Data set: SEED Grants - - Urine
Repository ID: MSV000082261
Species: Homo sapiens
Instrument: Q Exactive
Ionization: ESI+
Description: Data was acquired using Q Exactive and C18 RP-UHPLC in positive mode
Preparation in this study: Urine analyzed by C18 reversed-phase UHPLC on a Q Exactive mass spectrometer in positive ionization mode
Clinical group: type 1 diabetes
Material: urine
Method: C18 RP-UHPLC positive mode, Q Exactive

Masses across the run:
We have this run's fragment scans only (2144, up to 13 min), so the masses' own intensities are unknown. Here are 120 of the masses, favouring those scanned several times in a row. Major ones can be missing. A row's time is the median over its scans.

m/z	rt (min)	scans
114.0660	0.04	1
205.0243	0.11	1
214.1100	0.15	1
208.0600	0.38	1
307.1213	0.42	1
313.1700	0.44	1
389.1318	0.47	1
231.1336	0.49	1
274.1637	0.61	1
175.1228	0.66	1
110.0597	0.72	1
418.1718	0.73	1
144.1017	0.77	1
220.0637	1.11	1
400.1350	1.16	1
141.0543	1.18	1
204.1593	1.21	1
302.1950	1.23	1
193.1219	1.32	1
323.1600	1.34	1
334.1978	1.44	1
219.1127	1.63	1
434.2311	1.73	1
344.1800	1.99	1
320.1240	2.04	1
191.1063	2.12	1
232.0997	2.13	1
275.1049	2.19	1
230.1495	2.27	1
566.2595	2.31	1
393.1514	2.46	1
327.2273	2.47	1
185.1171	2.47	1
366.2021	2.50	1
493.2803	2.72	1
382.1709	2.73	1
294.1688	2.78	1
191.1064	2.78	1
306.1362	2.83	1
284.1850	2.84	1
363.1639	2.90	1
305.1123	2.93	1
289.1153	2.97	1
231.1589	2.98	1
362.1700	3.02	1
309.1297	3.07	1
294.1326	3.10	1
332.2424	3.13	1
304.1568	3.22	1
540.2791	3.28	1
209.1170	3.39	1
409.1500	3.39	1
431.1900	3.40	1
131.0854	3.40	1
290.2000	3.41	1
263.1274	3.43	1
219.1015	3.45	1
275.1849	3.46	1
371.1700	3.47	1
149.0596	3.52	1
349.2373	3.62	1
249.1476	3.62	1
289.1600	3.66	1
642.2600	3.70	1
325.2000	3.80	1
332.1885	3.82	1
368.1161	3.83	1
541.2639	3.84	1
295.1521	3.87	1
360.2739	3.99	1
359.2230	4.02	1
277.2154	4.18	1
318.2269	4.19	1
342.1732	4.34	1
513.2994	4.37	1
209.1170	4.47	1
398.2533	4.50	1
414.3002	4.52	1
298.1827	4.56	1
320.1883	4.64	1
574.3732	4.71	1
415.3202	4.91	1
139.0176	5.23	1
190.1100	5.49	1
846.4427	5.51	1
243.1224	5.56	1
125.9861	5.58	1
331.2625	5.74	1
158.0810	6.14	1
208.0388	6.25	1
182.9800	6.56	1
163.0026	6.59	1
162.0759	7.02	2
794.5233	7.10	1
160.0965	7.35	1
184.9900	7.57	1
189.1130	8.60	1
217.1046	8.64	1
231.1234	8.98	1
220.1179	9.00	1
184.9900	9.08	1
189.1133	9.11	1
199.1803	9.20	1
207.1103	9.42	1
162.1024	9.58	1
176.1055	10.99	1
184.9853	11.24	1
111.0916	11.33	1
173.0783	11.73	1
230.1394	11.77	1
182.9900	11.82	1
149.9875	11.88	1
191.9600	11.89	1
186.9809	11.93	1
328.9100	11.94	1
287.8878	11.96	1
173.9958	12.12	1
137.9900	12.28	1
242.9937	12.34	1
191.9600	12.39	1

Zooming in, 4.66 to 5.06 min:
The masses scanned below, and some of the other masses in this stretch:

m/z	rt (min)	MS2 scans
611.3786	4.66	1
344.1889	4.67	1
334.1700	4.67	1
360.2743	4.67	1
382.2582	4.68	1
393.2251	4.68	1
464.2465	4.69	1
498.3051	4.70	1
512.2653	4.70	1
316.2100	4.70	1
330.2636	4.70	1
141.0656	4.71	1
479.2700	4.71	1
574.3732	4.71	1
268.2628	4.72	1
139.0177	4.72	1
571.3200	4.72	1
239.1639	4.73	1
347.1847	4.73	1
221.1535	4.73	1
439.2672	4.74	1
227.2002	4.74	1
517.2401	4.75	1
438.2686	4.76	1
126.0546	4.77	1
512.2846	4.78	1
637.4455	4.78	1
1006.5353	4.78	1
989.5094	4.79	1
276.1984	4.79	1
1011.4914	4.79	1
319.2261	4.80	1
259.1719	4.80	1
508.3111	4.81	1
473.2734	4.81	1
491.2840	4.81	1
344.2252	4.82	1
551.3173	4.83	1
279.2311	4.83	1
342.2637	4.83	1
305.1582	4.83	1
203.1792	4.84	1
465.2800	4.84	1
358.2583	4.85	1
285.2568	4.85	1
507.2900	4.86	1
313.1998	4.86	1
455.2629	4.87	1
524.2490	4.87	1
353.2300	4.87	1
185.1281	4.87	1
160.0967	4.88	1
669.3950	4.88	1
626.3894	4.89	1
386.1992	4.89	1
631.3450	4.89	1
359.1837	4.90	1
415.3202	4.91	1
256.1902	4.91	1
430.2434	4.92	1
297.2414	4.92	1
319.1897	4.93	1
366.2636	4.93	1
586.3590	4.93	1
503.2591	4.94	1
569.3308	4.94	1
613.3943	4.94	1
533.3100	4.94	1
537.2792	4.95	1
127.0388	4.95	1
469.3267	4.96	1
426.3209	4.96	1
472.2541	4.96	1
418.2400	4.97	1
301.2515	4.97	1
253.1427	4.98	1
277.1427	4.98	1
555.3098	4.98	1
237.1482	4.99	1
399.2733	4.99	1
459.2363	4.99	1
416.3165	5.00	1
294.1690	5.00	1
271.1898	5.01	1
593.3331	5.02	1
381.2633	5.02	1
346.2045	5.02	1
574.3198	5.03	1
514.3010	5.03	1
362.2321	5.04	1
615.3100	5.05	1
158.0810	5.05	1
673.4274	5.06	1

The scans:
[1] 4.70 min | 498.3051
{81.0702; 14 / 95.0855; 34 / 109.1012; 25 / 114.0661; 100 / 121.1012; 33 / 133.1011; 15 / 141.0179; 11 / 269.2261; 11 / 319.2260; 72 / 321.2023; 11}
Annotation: Tentative composition C26H44NO8+. Confidence 0.59.
Peak assignments:
  m/z 81.0702 C6H9+
  m/z 95.0855 C7H11+
  m/z 109.1012 C8H13+
  m/z 121.1012 C9H13+
  m/z 133.1011 C10H13+
  m/z 141.0179 C6H5O4+
  m/z 269.2261 C20H29+
  m/z 319.2260 C20H31O3+ loss of C6H13NO5

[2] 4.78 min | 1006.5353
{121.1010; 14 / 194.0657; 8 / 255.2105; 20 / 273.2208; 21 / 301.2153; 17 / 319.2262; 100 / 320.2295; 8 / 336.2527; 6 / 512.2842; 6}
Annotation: Tentative composition C52H80NO18+. Another ion of the same compound would help confirm this. Confidence 0.81.
Peak assignments:
  m/z 121.1010 C9H13+
  m/z 194.0657 C6H12NO6+
  m/z 255.2105 C19H27+
  m/z 273.2208 C19H29O+
  m/z 301.2153 C20H29O2+
  m/z 319.2262 C20H31O3+
  m/z 336.2527 C20H34NO3+
  m/z 512.2842 C26H42NO9+

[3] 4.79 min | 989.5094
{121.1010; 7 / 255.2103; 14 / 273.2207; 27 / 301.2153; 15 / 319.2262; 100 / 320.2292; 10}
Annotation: Tentative composition C52H77O18+. Another ion of the same compound would help confirm this. Confidence 0.81.
Peak assignments:
  m/z 121.1010 C9H13+
  m/z 255.2103 C19H27+
  m/z 273.2207 C19H29O+
  m/z 301.2153 C20H29O2+
  m/z 319.2262 C20H31O3+

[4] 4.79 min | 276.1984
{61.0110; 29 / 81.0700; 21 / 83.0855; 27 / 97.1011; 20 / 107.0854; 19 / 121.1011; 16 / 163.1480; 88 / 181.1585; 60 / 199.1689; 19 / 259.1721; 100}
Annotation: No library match. Candidate ion formulas, none certain: C14H30NO2S+ 0.86. If right, neutral C14H29NO2S, [M+H]+. If C14H30NO2S+: assigned product ions: 259.1721 C14H27O2S+, 199.1689 C12H23O2+, 181.1585 C12H21O+, 163.1480 C12H19+, 121.1011 C9H13+, 107.0854 C8H11+, 97.1011 C7H13+, 83.0855 C6H11+, 81.0700 C6H9+, 61.0110 C2H5S+. Losses from the precursor: NH3 to 259.1721.

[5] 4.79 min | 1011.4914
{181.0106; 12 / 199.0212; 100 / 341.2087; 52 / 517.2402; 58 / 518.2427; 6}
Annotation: Tentative composition C52H76NaO18+. Confidence 0.83. Class: Prenol lipids.
Peak assignments:
  m/z 181.0106 C6H6NaO5+
  m/z 199.0212 C6H8NaO6+
  m/z 341.2087 C20H30NaO3+
  m/z 517.2402 C26H38NaO9+

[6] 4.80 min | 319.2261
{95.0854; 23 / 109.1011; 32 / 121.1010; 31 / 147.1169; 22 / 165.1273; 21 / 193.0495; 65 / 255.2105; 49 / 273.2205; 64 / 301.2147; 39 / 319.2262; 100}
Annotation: Likely formula C20H30O3 ([M+H]+, ion C20H31O3+). Confidence 0.85.
Peak assignments:
  m/z 95.0854 C7H11+
  m/z 109.1011 C8H13+
  m/z 121.1010 C9H13+ loss of C11H18O3
  m/z 147.1169 C11H15+ loss of C9H16O3
  m/z 165.1273 C11H17O+ loss of C9H14O2
  m/z 255.2105 C19H27+ loss of CH2O2 + H2O
  m/z 273.2205 C19H29O+ loss of CH2O2
  m/z 301.2147 C20H29O2+ loss of H2O
  m/z 319.2262 precursor
Chance of each structure:
  Steviol, C=C1CC23CCC4C(C)(C(=O)O)CCCC4(C)C2CCC1(O)C3 as [M+H]+, p=46%
  Isosteviol, CC12CCC3C(CCC4C(C)(C(=O)O)CCCC34C)(CC1=O)C2 as [M+H]+, p=27%
  C=C1CCC2C(C)(C(=O)O)CCCC2(C)C1CCC(=CCO)CO as [M+H-H2O]+, p=4%
  not listed, p=23%

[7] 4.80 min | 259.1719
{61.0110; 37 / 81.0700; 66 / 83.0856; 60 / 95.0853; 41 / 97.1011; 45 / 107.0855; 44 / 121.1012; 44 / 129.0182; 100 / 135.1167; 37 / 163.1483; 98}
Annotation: Tentative composition C17H23O2+. Confidence 0.62.
Peak assignments:
  m/z 81.0700 C6H9+ loss of C11H14O2
  m/z 83.0856 C6H11+ loss of C11H12O2
  m/z 95.0853 C7H11+ loss of C10H12O2
  m/z 97.1011 C7H13+ loss of C10H10O2
  m/z 107.0855 C8H11+ loss of C9H12O2
  m/z 121.1012 C9H13+ loss of C8H10O2
  m/z 135.1167 C10H15+ loss of C7H8O2
  m/z 163.1483 C12H19+ loss of C5H4O2

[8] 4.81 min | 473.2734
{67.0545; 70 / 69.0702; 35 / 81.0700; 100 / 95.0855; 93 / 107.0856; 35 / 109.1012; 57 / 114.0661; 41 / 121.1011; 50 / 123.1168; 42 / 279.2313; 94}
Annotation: Tentative composition C24H41O9+. Confidence 0.64.
Peak assignments:
  m/z 67.0545 C5H7+
  m/z 69.0702 C5H9+
  m/z 81.0700 C6H9+
  m/z 95.0855 C7H11+
  m/z 107.0856 C8H11+
  m/z 109.1012 C8H13+
  m/z 121.1011 C9H13+
  m/z 123.1168 C9H15+
  m/z 279.2313 C18H31O2+ loss of C6H10O7

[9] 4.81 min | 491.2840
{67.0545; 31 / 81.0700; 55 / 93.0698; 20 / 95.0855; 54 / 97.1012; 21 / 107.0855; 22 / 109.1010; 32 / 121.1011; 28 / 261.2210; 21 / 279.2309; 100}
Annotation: Likely formula C24H42O10 ([M+H]+, ion C24H43O10+). Confidence 0.86. Class: Fatty Acyls.
Peak assignments:
  m/z 67.0545 C5H7+
  m/z 81.0700 C6H9+
  m/z 93.0698 C7H9+
  m/z 95.0855 C7H11+
  m/z 97.1012 C7H13+
  m/z 107.0855 C8H11+
  m/z 109.1010 C8H13+
  m/z 121.1011 C9H13+
  m/z 261.2210 C18H29O+
  m/z 279.2309 C18H31O2+
Chance of each structure for C24H42O10 [M+H]+:
  9-Hydroxy-10-O-glucuronoside-12Z-octadecenoate, CCCCCC=CCC(OC1OC(C(=O)O)C(O)C(O)C1O)C(O)CCCCCCCC(=O)O, p=10%
  12-Hydroxy-13-O-glucuronoside-octadec-9Z-enoate, CCCCCC(O)C(CC=CCCCCCCCC(=O)O)OC1OC(C(=O)O)C(O)C(O)C1O, p=8%
  12-O-Glucuronoside-13-hydroxyoctadec-9Z-enoate, CCCCCC(OC1OC(C(=O)O)C(O)C(O)C1O)C(O)CC=CCCCCCCCC(=O)O, p=8%
  not listed, p=74%

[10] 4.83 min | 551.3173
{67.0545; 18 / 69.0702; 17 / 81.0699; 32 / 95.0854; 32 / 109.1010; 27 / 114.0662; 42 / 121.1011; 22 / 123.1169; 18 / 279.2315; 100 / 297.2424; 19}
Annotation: Tentative composition C30H47O9+. This scan alone may not settle the call. Confidence 0.78.
Peak assignments:
  m/z 67.0545 C5H7+
  m/z 69.0702 C5H9+
  m/z 81.0699 C6H9+
  m/z 95.0854 C7H11+
  m/z 109.1010 C8H13+
  m/z 121.1011 C9H13+
  m/z 123.1169 C9H15+
  m/z 279.2315 C18H31O2+
  m/z 297.2424 C18H33O3+

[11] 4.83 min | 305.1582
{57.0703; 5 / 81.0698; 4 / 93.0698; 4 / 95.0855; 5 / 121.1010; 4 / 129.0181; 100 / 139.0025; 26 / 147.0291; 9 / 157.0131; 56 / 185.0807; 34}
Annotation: Tentatively 5-butoxy-3-butoxycarbonyl-3-hydroxy-5-oxopentanoic acid, CCCCOC(=O)CC(O)(CC(=O)O)C(=O)OCCCC or a related isomer (C14H24O7, [M+H]+). Confidence 0.52. Class: Carboxylic acids and derivatives.
Peak assignments:
  m/z 57.0703 C4H9+
  m/z 81.0698 C6H9+
  m/z 95.0855 C7H11+
  m/z 121.1010 C9H13+ loss of C5H12O7
  m/z 129.0181 C5H5O4+ loss of C9H20O3
  m/z 147.0291 C5H7O5+ loss of C9H18O2
  m/z 157.0131 C6H5O5+
  m/z 185.0807 C9H13O4+ loss of C5H12O3
Chance of each structure for C14H24O7 [M+H]+:
  5-butoxy-3-butoxycarbonyl-3-hydroxy-5-oxopentanoic acid, CCCCOC(=O)CC(O)(CC(=O)O)C(=O)OCCCC, p=36%
  1,3-Dibutyl citrate, CCCCOC(=O)CC(O)(CC(=O)OCCCC)C(=O)O, p=22%
  CCCCOC(=O)CC(O)(CC(=O)OCC)C(=O)OCC, p=3%
  not listed, p=39%

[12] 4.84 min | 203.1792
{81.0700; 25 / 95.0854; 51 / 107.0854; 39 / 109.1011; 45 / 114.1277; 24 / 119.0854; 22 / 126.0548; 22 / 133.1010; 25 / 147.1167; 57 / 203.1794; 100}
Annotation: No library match. Formula: undetermined. Losses from the precursor: C4H8 to 147.1167. Low-mass fragments fit 147.1167 C11H15+, 133.1010 C10H13+, 119.0854 C9H11+, 109.1011 C8H13+, 107.0854 C8H11+, 95.0854 C7H11+, 81.0700 C6H9+.

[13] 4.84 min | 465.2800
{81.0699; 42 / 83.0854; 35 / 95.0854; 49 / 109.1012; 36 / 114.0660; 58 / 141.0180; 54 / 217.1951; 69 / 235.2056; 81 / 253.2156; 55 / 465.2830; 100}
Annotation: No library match. Formula: undetermined. Low-mass fragments fit 114.0660 C4H8N3O+, 109.1012 C8H13+, 95.0854 C7H11+, 83.0854 C6H11+, 81.0699 C6H9+.

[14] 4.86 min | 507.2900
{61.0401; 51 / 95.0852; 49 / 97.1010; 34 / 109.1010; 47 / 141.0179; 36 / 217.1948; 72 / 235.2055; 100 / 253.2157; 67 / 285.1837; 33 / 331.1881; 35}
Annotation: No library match. Formula: undetermined. Low-mass fragments fit 109.1010 C8H13+, 97.1010 C7H13+, 95.0852 C7H11+.

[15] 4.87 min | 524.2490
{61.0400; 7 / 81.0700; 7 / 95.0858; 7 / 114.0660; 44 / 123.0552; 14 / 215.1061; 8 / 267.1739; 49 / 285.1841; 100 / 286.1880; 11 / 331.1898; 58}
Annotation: Likely formula C26H34O10 ([M+NH4]+, ion C26H38NO10+). Confidence 0.84.
Peak assignments:
  m/z 81.0700 C6H9+
  m/z 95.0858 C7H11+
  m/z 215.1061 C14H15O2+
  m/z 267.1739 C19H23O+
  m/z 285.1841 C19H25O2+
  m/z 331.1898 C20H27O4+ loss of C6H11NO6

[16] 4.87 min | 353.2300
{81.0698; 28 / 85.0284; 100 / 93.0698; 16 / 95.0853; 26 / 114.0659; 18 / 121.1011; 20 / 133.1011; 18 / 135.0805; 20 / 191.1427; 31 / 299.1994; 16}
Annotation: Tentative composition C20H33O5+. This scan alone may not settle the call. Confidence 0.69.
Peak assignments:
  m/z 81.0698 C6H9+
  m/z 85.0284 C4H5O2+
  m/z 93.0698 C7H9+
  m/z 95.0853 C7H11+
  m/z 121.1011 C9H13+
  m/z 133.1011 C10H13+
  m/z 135.0805 C9H11O+
  m/z 191.1427 C13H19O+ loss of C7H14O4
  m/z 299.1994 C20H27O2+ loss of 3 H2O

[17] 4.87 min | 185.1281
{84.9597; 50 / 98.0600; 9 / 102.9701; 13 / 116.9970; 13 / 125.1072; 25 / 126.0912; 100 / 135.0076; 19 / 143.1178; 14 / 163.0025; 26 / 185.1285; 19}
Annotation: Likely formula C9H16N2O2 ([M+H]+, ion C9H17N2O2+). Confidence 0.76.
Peak assignments:
  m/z 98.0600 C5H8NO+ loss of C4H9NO
  m/z 125.1072 C7H13N2+ loss of C2H4O2
  m/z 126.0912 C7H12NO+ loss of C2H5NO
  m/z 143.1178 C7H15N2O+ loss of C2H2O
  m/z 185.1285 precursor
Chance of each structure for C9H16N2O2 [M+H]+:
  N-[3-(2-oxopyrrolidin-1-yl)propyl]acetamide, CC(=O)NCCCN1CCCC1=O, p=46%
  not listed, p=54%

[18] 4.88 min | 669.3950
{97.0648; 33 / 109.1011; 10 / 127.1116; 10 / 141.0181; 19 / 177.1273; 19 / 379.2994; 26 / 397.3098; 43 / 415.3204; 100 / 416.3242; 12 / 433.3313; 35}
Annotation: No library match. Candidate ion formulas, none certain: C34H57N2O11+ 0.26. Low-mass fragments fit 127.1116 C8H15O+, 109.1011 C8H13+, 97.0648 C6H9O+.

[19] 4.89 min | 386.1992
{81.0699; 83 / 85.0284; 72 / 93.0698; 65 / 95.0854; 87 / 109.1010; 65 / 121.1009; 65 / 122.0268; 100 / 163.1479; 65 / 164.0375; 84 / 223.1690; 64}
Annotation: Tentative composition C19H32NO5S+. Confidence 0.57.
Peak assignments:
  m/z 81.0699 C6H9+
  m/z 85.0284 C4H5O2+
  m/z 93.0698 C7H9+
  m/z 95.0854 C7H11+
  m/z 109.1010 C8H13+
  m/z 121.1009 C9H13+
  m/z 122.0268 C3H8NO2S+
  m/z 163.1479 C12H19+
  m/z 164.0375 C5H10NO3S+
  m/z 223.1690 C14H23O2+ loss of C5H9NO3S

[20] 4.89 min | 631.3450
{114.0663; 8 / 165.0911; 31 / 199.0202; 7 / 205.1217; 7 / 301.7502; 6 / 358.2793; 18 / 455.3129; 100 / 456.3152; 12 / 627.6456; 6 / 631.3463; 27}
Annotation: Likely formula C33H52O10 ([M+Na]+, ion C33H52NaO10+). Confidence 0.79. Class: Steroids and steroid derivatives.
Peak assignments:
  m/z 165.0911 C10H13O2+
  m/z 199.0202 C6H8NaO6+
  m/z 205.1217 C13H17O2+
  m/z 455.3129 C27H44NaO4+ loss of C6H8O6
  m/z 631.3463 precursor

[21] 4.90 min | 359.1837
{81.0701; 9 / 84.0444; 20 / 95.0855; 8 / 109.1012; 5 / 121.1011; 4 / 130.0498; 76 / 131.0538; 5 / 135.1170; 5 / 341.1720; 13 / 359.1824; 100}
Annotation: Tentative composition C19H28NaO5+. This scan alone may not settle the call.

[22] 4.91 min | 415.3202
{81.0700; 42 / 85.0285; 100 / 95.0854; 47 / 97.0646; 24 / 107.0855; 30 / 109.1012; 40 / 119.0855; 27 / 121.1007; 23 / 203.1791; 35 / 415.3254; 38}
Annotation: Ion formula C27H43O3+; adduct and structure open. Confidence 1.00. Class: Steroids and steroid derivatives.
Peak assignments:
  m/z 81.0700 C6H9+
  m/z 85.0285 C4H5O2+
  m/z 95.0854 C7H11+
  m/z 97.0646 C6H9O+
  m/z 107.0855 C8H11+
  m/z 109.1012 C8H13+
  m/z 119.0855 C9H11+
  m/z 121.1007 C9H13+
  m/z 203.1791 C15H23+

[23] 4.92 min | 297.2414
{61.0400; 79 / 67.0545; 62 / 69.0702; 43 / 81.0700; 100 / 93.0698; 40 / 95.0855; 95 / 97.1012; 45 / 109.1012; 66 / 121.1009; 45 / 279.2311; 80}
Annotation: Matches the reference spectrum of FA 18:2;O: C18H32O3, ion [M+H]+. (fatty acid).
Peak assignments:
  m/z 67.0545 C5H7+
  m/z 69.0702 C5H9+
  m/z 81.0700 C6H9+
  m/z 93.0698 C7H9+
  m/z 95.0855 C7H11+
  m/z 97.1012 C7H13+
  m/z 109.1012 C8H13+ loss of C10H20O3
  m/z 121.1009 C9H13+ loss of C9H20O3
  m/z 279.2311 C18H31O2+ loss of H2O

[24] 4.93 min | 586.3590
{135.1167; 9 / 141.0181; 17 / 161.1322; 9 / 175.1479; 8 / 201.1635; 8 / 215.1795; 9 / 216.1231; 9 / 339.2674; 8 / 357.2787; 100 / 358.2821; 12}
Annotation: Likely formula C30H48O10 ([M+NH4]+, ion C30H52NO10+). Confidence 0.98. Class: Steroids and steroid derivatives.
Peak assignments:
  m/z 135.1167 C10H15+
  m/z 141.0181 C6H5O4+
  m/z 161.1322 C12H17+
  m/z 175.1479 C13H19+
  m/z 201.1635 C15H21+
  m/z 215.1795 C16H23+
  m/z 216.1231 C10H18NO4+
  m/z 357.2787 C24H37O2+
Chance of each structure for C30H48O10 [M+NH4]+:
  CC(CCC(=O)O)C1CCC2C3C(O)CC4CC(OC5OC(C(=O)O)C(O)C(O)C5O)CCC4(C)C3CCC12C, p=14%
  chenodeoxycholoyl-24-O-(beta-glucuronate), CC(CCC(=O)OC1OC(C(=O)O)C(O)C(O)C1O)C1CCC2C3C(O)CC4CC(O)CCC4(C)C3CCC12C, p=11%
  hyodeoxycholate 6-O-(beta-glucuronate), CC(CCC(=O)O)C1CCC2C3CC(OC4OC(C(=O)O)C(O)C(O)C4O)C4CC(O)CCC4(C)C3CCC12C, p=6%
  deoxycholic acid 3-glucuronide, CC(CCC(=O)O)C1CCC2C3CCC4CC(OC5OC(C(=O)O)C(O)C(O)C5O)CCC4(C)C3CC(O)C12C, p=5%
  not listed, p=64%

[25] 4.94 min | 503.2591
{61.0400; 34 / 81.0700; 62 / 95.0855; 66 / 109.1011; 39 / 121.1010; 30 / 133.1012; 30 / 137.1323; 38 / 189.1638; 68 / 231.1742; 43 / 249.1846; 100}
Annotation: Likely formula C26H40O8 ([M+Na]+, ion C26H40NaO8+). This scan alone may not settle the call. Confidence 0.74.
Peak assignments:
  m/z 81.0700 C6H9+
  m/z 95.0855 C7H11+
  m/z 109.1011 C8H13+
  m/z 121.1010 C9H13+
  m/z 133.1012 C10H13+
  m/z 137.1323 C10H17+
  m/z 189.1638 C14H21+
  m/z 231.1742 C16H23O+
  m/z 249.1846 C16H25O2+

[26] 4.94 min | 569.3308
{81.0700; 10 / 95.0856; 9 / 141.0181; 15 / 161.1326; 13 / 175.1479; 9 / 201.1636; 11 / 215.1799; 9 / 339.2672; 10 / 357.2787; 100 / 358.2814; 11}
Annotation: Comes out with scan 24, and together they fit one molecule, C30H48O10, as [M+NH4]+ there and [M+H]+ here. 23-carboxy-7-hydroxy-24-norcholan-3-yl b-D-glucopyranosiduronic acid, C30H48O10, [M+H]+, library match (level 2). SMILES CC(CCC(=O)O)C1CCC2C3C(O)CC4CC(OC5OC(C(=O)O)C(O)C(O)C5O)CCC4(C)C3CCC12C The spectrum does not separate it from CC(CCC(=O)O)C1CCC2C3CCC4CC(OC5OC(C(=O)O)C(O)C(O)C5O)CCC4(C)C3CC(O)C12C. Class: Lipids and lipid-like molecules > Steroids and steroid derivatives.
Peak assignments:
  m/z 141.0181 C6H5O4+
  m/z 161.1326 C12H17+
  m/z 175.1479 C13H19+
  m/z 201.1636 C15H21+
  m/z 215.1799 C16H23+
  m/z 339.2672 C24H35O+
  m/z 357.2787 C24H37O2+

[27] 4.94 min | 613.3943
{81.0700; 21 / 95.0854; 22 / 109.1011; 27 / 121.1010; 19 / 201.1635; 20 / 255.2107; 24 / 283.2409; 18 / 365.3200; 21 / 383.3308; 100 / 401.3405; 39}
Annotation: Likely formula C33H56O10 ([M+H]+, ion C33H57O10+). Confidence 0.92. Class: Steroids and steroid derivatives.
Peak assignments:
  m/z 81.0700 C6H9+
  m/z 95.0854 C7H11+
  m/z 109.1011 C8H13+
  m/z 121.1010 C9H13+
  m/z 201.1635 C15H21+
  m/z 255.2107 C19H27+
  m/z 283.2409 C21H31+
  m/z 383.3308 C27H43O+
  m/z 401.3405 C27H45O2+

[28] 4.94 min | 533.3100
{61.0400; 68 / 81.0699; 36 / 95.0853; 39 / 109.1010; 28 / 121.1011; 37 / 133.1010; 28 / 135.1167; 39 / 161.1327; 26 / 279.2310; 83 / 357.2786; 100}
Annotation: Tentative composition C30H45O8+. Another ion of the same compound would help confirm this. Confidence 0.87.
Peak assignments:
  m/z 81.0699 C6H9+
  m/z 95.0853 C7H11+
  m/z 109.1010 C8H13+
  m/z 121.1011 C9H13+
  m/z 133.1010 C10H13+
  m/z 135.1167 C10H15+
  m/z 161.1327 C12H17+
  m/z 279.2310 C18H31O2+
  m/z 357.2786 C24H37O2+ loss of C6H8O6

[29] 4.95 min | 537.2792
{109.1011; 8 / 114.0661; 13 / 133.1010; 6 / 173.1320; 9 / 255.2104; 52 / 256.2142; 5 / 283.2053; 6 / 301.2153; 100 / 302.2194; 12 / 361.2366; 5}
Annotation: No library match. Candidate ion formulas, none certain: C27H41N2O9+ 0.42. Low-mass fragments fit 173.1320 C13H17+, 133.1010 C10H13+, 114.0661 C4H8N3O+, 109.1011 C8H13+.

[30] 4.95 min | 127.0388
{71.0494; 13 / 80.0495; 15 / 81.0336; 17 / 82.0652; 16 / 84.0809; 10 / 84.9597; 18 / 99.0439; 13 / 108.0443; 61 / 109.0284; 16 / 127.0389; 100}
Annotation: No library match. Formula: undetermined. Losses from the precursor: H2O to 109.0284, CO to 99.0439, CH2O2 to 81.0336. Low-mass fragments fit 109.0284 C6H5O2+, 99.0439 C5H7O2+, 81.0336 C5H5O+, 71.0494 C4H7O+.

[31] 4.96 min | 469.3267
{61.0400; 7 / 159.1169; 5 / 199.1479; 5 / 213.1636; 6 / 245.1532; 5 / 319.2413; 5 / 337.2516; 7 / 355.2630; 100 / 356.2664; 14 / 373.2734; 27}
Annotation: Likely formula C25H41NO6 ([M+NH4]+, ion C25H45N2O6+). Confidence 0.85.
Peak assignments:
  m/z 159.1169 C12H15+
  m/z 199.1479 C15H19+
  m/z 213.1636 C16H21+
  m/z 245.1532 C16H21O2+
  m/z 319.2413 C24H31+
  m/z 337.2516 C24H33O+
  m/z 355.2630 C24H35O2+
  m/z 373.2734 C24H37O3+
Chance of each structure for C25H41NO6 [M+NH4]+:
  CC(CCC(=O)O)C1CCC2C3C(O)CC4CC(OC(N)=O)CCC4(C)C3CC(O)C12C (in silico), p=22%
  not listed, p=78%

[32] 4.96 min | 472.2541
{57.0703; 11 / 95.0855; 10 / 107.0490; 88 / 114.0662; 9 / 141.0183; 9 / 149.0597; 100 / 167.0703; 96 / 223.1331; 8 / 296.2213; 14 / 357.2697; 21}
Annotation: Likely formula C23H34O9 ([M+NH4]+, ion C23H38NO9+). Confidence 0.88.
Peak assignments:
  m/z 57.0703 C4H9+
  m/z 95.0855 C7H11+
  m/z 107.0490 C7H7O+
  m/z 141.0183 C6H5O4+
  m/z 149.0597 C9H9O2+
  m/z 167.0703 C9H11O3+
  m/z 223.1331 C13H19O3+
  m/z 296.2213 C17H30NO3+ loss of C6H8O6
Chance of each structure for C23H34O9 [M+NH4]+:
  CC(C)(C)c1cc(CCC(=O)OC2OC(C(=O)O)C(O)C(O)C2O)cc(C(C)(C)C)c1O (in silico), p=19%
  not listed, p=81%

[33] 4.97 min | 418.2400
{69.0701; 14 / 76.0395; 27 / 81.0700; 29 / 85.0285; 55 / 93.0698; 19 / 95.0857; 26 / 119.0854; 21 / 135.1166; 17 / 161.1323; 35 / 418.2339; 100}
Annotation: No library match. Candidate ion formulas, none certain: C24H36NO3S+ 0.82; C18H37NNaO8+ 0.08. If right, neutral C24H35NO3S, [M+H]+. If C24H36NO3S+: fragments: 161.1323 C12H17+, 135.1166 C10H15+, 119.0854 C9H11+, 95.0857 C7H11+, 93.0698 C7H9+, 85.0285 C4H5O2+, 81.0700 C6H9+, 76.0395 C2H6NO2+, 69.0701 C5H9+.

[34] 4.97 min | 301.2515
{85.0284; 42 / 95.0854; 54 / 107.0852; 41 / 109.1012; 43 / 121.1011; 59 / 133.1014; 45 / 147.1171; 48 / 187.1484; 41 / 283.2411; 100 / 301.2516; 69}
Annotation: Ion formula C21H33O+; adduct and structure open. Confidence 1.00. Class: Steroids and steroid derivatives.
Peak assignments:
  m/z 95.0854 C7H11+
  m/z 107.0852 C8H11+ loss of C13H22O
  m/z 109.1012 C8H13+ loss of C13H20O
  m/z 121.1011 C9H13+ loss of C12H20O
  m/z 133.1014 C10H13+ loss of C11H20O
  m/z 147.1171 C11H15+ loss of C10H18O
  m/z 187.1484 C14H19+ loss of C7H14O
  m/z 283.2411 C21H31+ loss of H2O
  m/z 301.2516 precursor

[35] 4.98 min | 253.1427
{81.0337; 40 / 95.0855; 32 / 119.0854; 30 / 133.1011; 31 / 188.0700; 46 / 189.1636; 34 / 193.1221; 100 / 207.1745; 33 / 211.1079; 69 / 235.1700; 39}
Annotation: Likely formula C14H20O4 ([M+H]+, ion C14H21O4+). Confidence 0.87.
Peak assignments:
  m/z 81.0337 C5H5O+ loss of C9H16O3
  m/z 95.0855 C7H11+ loss of C7H10O4
  m/z 119.0854 C9H11+ loss of C5H10O4
  m/z 133.1011 C10H13+ loss of C4H8O4
  m/z 193.1221 C12H17O2+ loss of C2H4O2

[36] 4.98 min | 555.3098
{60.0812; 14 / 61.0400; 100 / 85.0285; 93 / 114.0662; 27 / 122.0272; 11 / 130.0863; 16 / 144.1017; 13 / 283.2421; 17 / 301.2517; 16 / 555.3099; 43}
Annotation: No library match. Formula: undetermined. Low-mass fragments fit 130.0863 C6H12NO2+, 114.0662 C4H8N3O+, 85.0285 C4H5O2+, 60.0812 C3H10N+.

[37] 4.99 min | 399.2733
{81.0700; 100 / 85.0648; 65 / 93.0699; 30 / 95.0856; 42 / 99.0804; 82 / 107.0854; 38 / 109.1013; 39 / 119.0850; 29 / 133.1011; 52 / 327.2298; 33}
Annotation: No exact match. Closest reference: Radiclonic acid, CCC(C)CC(C)CC(CO)CC(C)C=C(C)C=C(CC(C)C(=O)O)C(=O)O ([M+H]+ 397.2949), shifted by +1.9793 (+O -CH2). Likely C22H38O6, observed as [M+H]+. Treat the relationship as a lead only.
Peak assignments:
  m/z 81.0700 C6H9+
  m/z 85.0648 C5H9O+
  m/z 93.0699 C7H9+
  m/z 95.0856 C7H11+
  m/z 99.0804 C6H11O+
  m/z 107.0854 C8H11+
  m/z 109.1013 C8H13+
  m/z 119.0850 C9H11+
  m/z 133.1011 C10H13+

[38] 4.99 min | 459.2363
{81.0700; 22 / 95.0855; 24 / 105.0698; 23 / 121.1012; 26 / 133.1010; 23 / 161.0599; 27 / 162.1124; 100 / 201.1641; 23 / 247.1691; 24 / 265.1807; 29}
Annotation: Tentative composition C26H35O7+. Confidence 0.86.
Peak assignments:
  m/z 81.0700 C6H9+
  m/z 95.0855 C7H11+
  m/z 105.0698 C8H9+
  m/z 121.1012 C9H13+
  m/z 133.1010 C10H13+
  m/z 161.0599 C10H9O2+
  m/z 201.1641 C15H21+
  m/z 247.1691 C16H23O2+
  m/z 265.1807 C16H25O3+ loss of C10H10O4

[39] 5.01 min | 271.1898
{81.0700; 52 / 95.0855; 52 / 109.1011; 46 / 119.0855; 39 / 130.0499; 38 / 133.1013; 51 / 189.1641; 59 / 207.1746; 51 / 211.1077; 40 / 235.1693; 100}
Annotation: Likely formula C15H26O4 ([M+H]+, ion C15H27O4+). Confidence 0.78.
Peak assignments:
  m/z 81.0700 C6H9+ loss of C9H18O4
  m/z 95.0855 C7H11+ loss of C8H16O4
  m/z 109.1011 C8H13+ loss of C7H14O4
  m/z 119.0855 C9H11+
  m/z 133.1013 C10H13+
  m/z 189.1641 C14H21+
  m/z 207.1746 C14H23O+ loss of CH2O2 + H2O
  m/z 235.1693 C15H23O2+ loss of 2 H2O

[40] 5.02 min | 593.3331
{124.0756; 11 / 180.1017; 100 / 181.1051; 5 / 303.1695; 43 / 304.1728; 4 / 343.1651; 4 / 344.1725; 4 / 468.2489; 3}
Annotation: [M+H]+ of C33H44N4O6, probably Urobilinogen, CCC1=C(C)C(Cc2[nH]c(Cc3[nH]c(CC4NC(=O)C(C)=C4CC)c(C)c3CCC(=O)O)c(CCC(=O)O)c2C)NC1=O. Confidence 0.70. Class: Tetrapyrroles and derivatives.
Peak assignments:
  m/z 124.0756 C7H10NO+
  m/z 180.1017 C10H14NO2+
  m/z 303.1695 C17H23N2O3+
  m/z 343.1651 C19H23N2O4+
Chance of each structure for C33H44N4O6 [M+H]+:
  Urobilinogen, CCC1=C(C)C(Cc2[nH]c(Cc3[nH]c(CC4NC(=O)C(C)=C4CC)c(C)c3CCC(=O)O)c(CCC(=O)O)c2C)NC1=O, p=70%
  CCC1=C(C)C(Cc2[nH]c(Cc3[nH]c(CC4NC(=O)C(CC)=C4C)c(C)c3CCC(=O)O)c(CCC(=O)O)c2C)NC1=O, p=6%
  not listed, p=24%

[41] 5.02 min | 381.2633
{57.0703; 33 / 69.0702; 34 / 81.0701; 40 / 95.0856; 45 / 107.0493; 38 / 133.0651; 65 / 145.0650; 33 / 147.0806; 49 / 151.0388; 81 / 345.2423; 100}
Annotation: Ion formula C22H37O5+; adduct and structure open. Confidence 1.00. Class: Fatty Acyls.
Peak assignments:
  m/z 57.0703 C4H9+
  m/z 69.0702 C5H9+
  m/z 81.0701 C6H9+
  m/z 95.0856 C7H11+
  m/z 107.0493 C7H7O+
  m/z 133.0651 C9H9O+
  m/z 145.0650 C10H9O+
  m/z 147.0806 C10H11O+
  m/z 151.0388 C8H7O3+
  m/z 345.2423 C22H33O3+ loss of 2 H2O

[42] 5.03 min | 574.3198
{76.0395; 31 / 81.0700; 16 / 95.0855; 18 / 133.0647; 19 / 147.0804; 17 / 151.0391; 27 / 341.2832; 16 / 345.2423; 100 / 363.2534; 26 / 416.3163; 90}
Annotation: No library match. Candidate ion formulas, none certain: C32H48NO6S+ 0.16. Low-mass fragments fit 95.0855 C7H11+, 81.0700 C6H9+, 76.0395 C2H6NO2+.

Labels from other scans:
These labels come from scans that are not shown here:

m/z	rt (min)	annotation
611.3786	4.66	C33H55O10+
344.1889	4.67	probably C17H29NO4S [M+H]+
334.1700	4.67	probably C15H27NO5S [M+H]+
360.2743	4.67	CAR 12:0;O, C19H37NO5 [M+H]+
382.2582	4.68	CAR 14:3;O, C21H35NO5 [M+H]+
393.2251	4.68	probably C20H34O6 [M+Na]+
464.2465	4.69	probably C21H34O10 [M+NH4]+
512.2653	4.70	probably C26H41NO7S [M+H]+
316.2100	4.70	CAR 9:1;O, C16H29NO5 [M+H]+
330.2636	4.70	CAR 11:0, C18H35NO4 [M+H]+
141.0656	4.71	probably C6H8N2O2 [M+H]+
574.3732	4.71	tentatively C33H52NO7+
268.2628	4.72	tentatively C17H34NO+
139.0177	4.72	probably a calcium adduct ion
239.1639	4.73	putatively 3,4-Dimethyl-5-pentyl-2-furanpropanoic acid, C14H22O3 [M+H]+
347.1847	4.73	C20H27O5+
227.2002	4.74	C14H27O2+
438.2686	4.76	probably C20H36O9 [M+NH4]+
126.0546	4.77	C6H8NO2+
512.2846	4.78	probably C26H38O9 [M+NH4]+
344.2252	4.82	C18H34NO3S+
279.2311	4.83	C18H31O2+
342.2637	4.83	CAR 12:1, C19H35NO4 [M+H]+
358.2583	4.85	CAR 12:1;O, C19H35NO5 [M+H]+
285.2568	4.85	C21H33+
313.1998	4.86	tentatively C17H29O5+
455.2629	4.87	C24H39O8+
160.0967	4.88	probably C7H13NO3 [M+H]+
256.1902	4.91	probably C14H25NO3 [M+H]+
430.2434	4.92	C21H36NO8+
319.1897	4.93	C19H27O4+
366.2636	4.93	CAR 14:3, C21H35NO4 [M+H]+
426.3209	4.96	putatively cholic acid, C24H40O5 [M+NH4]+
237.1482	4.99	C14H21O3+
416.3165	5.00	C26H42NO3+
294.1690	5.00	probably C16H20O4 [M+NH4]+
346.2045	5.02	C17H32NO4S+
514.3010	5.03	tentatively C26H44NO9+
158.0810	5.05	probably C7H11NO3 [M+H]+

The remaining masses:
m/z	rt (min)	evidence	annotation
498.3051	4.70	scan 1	tentatively C26H44NO8+
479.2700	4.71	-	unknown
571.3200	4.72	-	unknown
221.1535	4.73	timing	probably [M+H-H2O]+ of the molecule that gives 239.1639 (putatively 3,4-Dimethyl-5-pentyl-2-furanpropanoic acid)
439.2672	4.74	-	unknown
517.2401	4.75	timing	probably [M+Na]+ of the molecule that gives 512.2846 (C26H38O9)
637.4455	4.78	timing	probably [2M+H]+ of the molecule that gives 319.2261 (C20H30O3)
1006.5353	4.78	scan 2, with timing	probably [2M+NH4]+ of the molecule that gives 512.2846 (C26H38O9)
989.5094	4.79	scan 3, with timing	probably [2M+H]+ of the molecule that gives 512.2846 (C26H38O9)
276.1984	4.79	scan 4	unknown
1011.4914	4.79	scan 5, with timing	probably [2M+Na]+ of the molecule that gives 512.2846 (C26H38O9)
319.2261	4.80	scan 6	probably C20H30O3 [M+H]+
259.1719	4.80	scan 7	tentatively C17H23O2+
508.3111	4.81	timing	probably [M+NH4]+ of the molecule that gives 491.2840 (C24H42O10)
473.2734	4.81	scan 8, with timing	probably [M+H-H2O]+ of the molecule that gives 491.2840 (C24H42O10)
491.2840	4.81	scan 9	probably C24H42O10 [M+H]+
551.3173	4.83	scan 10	tentatively C30H47O9+
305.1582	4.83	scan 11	tentatively 5-butoxy-3-butoxycarbonyl-3-hydroxy-5-oxopentanoic acid or an isomer, C14H24O7 [M+H]+
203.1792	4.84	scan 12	unknown
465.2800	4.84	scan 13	unknown
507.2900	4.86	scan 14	unknown
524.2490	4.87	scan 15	probably C26H34O10 [M+NH4]+
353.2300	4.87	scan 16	tentatively C20H33O5+
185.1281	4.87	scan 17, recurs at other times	probably C9H16N2O2 [M+H]+ (perhaps background, or a peak's tail)
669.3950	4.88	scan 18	unknown
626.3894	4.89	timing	probably [M+NH4]+ of the molecule that gives 631.3450 (C33H52O10)
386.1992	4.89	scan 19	tentatively C19H32NO5S+
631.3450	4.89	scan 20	probably C33H52O10 [M+Na]+
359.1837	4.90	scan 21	tentatively C19H28NaO5+
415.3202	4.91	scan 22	C27H43O3+
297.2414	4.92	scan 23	putatively FA 18:2;O, C18H32O3 [M+H]+
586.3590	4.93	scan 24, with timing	probably [M+NH4]+ of the molecule that gives 569.3308 (C30H48O10)
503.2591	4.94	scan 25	probably C26H40O8 [M+Na]+
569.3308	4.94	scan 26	putatively 23-carboxy-7-hydroxy-24-norcholan-3-yl b-D-glucopyranosiduronic acid or an isomer, C30H48O10 [M+H]+
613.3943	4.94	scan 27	probably C33H56O10 [M+H]+
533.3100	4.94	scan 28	tentatively C30H45O8+
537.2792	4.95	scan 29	unknown
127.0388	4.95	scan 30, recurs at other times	unknown (perhaps background, or a peak's tail)
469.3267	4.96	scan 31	probably C25H41NO6 [M+NH4]+
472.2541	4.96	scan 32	probably C23H34O9 [M+NH4]+
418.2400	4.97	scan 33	unknown
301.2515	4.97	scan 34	C21H33O+
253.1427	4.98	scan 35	probably C14H20O4 [M+H]+
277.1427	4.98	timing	probably [M+H]+ of the molecule that gives 294.1690 (C16H20O4)
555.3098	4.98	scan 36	unknown
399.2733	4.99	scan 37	probably C22H38O6 [M+H]+
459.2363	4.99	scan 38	tentatively C26H35O7+
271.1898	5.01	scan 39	probably C15H26O4 [M+H]+
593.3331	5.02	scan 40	likely Urobilinogen, C33H44N4O6 [M+H]+
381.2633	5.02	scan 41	C22H37O5+
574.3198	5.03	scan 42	unknown
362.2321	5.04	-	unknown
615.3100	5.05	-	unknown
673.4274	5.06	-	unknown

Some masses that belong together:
- At 4.73 min, 2 masses probably come from one molecule, putatively 3,4-Dimethyl-5-pentyl-2-furanpropanoic acid (C14H22O3): 239.1639 [M+H]+ and 221.1535 [M+H-H2O]+.
- At 4.78 min, 5 masses probably come from one molecule, C26H38O9: 512.2846 [M+NH4]+, 517.2401 [M+Na]+, 989.5094 [2M+H]+, 1011.4914 [2M+Na]+ and 1006.5353 [2M+NH4]+.
- At 4.80 min, 2 masses probably come from one molecule, C20H30O3: 319.2261 [M+H]+ and 637.4455 [2M+H]+.
- At 4.81 min, 3 masses probably come from one molecule, C24H42O10: 491.2840 [M+H]+, 508.3111 [M+NH4]+ and 473.2734 [M+H-H2O]+.
- At 4.89 min, 2 masses probably come from one molecule, C33H52O10: 631.3450 [M+Na]+ and 626.3894 [M+NH4]+.
- At 4.94 min, 2 masses probably come from one molecule, putatively 23-carboxy-7-hydroxy-24-norcholan-3-yl b-D-glucopyranosiduronic acid or an isomer (C30H48O10): 569.3308 [M+H]+ and 586.3590 [M+NH4]+.
- At 5.00 min, 2 masses probably come from one molecule, C16H20O4: 294.1690 [M+NH4]+ and 277.1427 [M+H]+.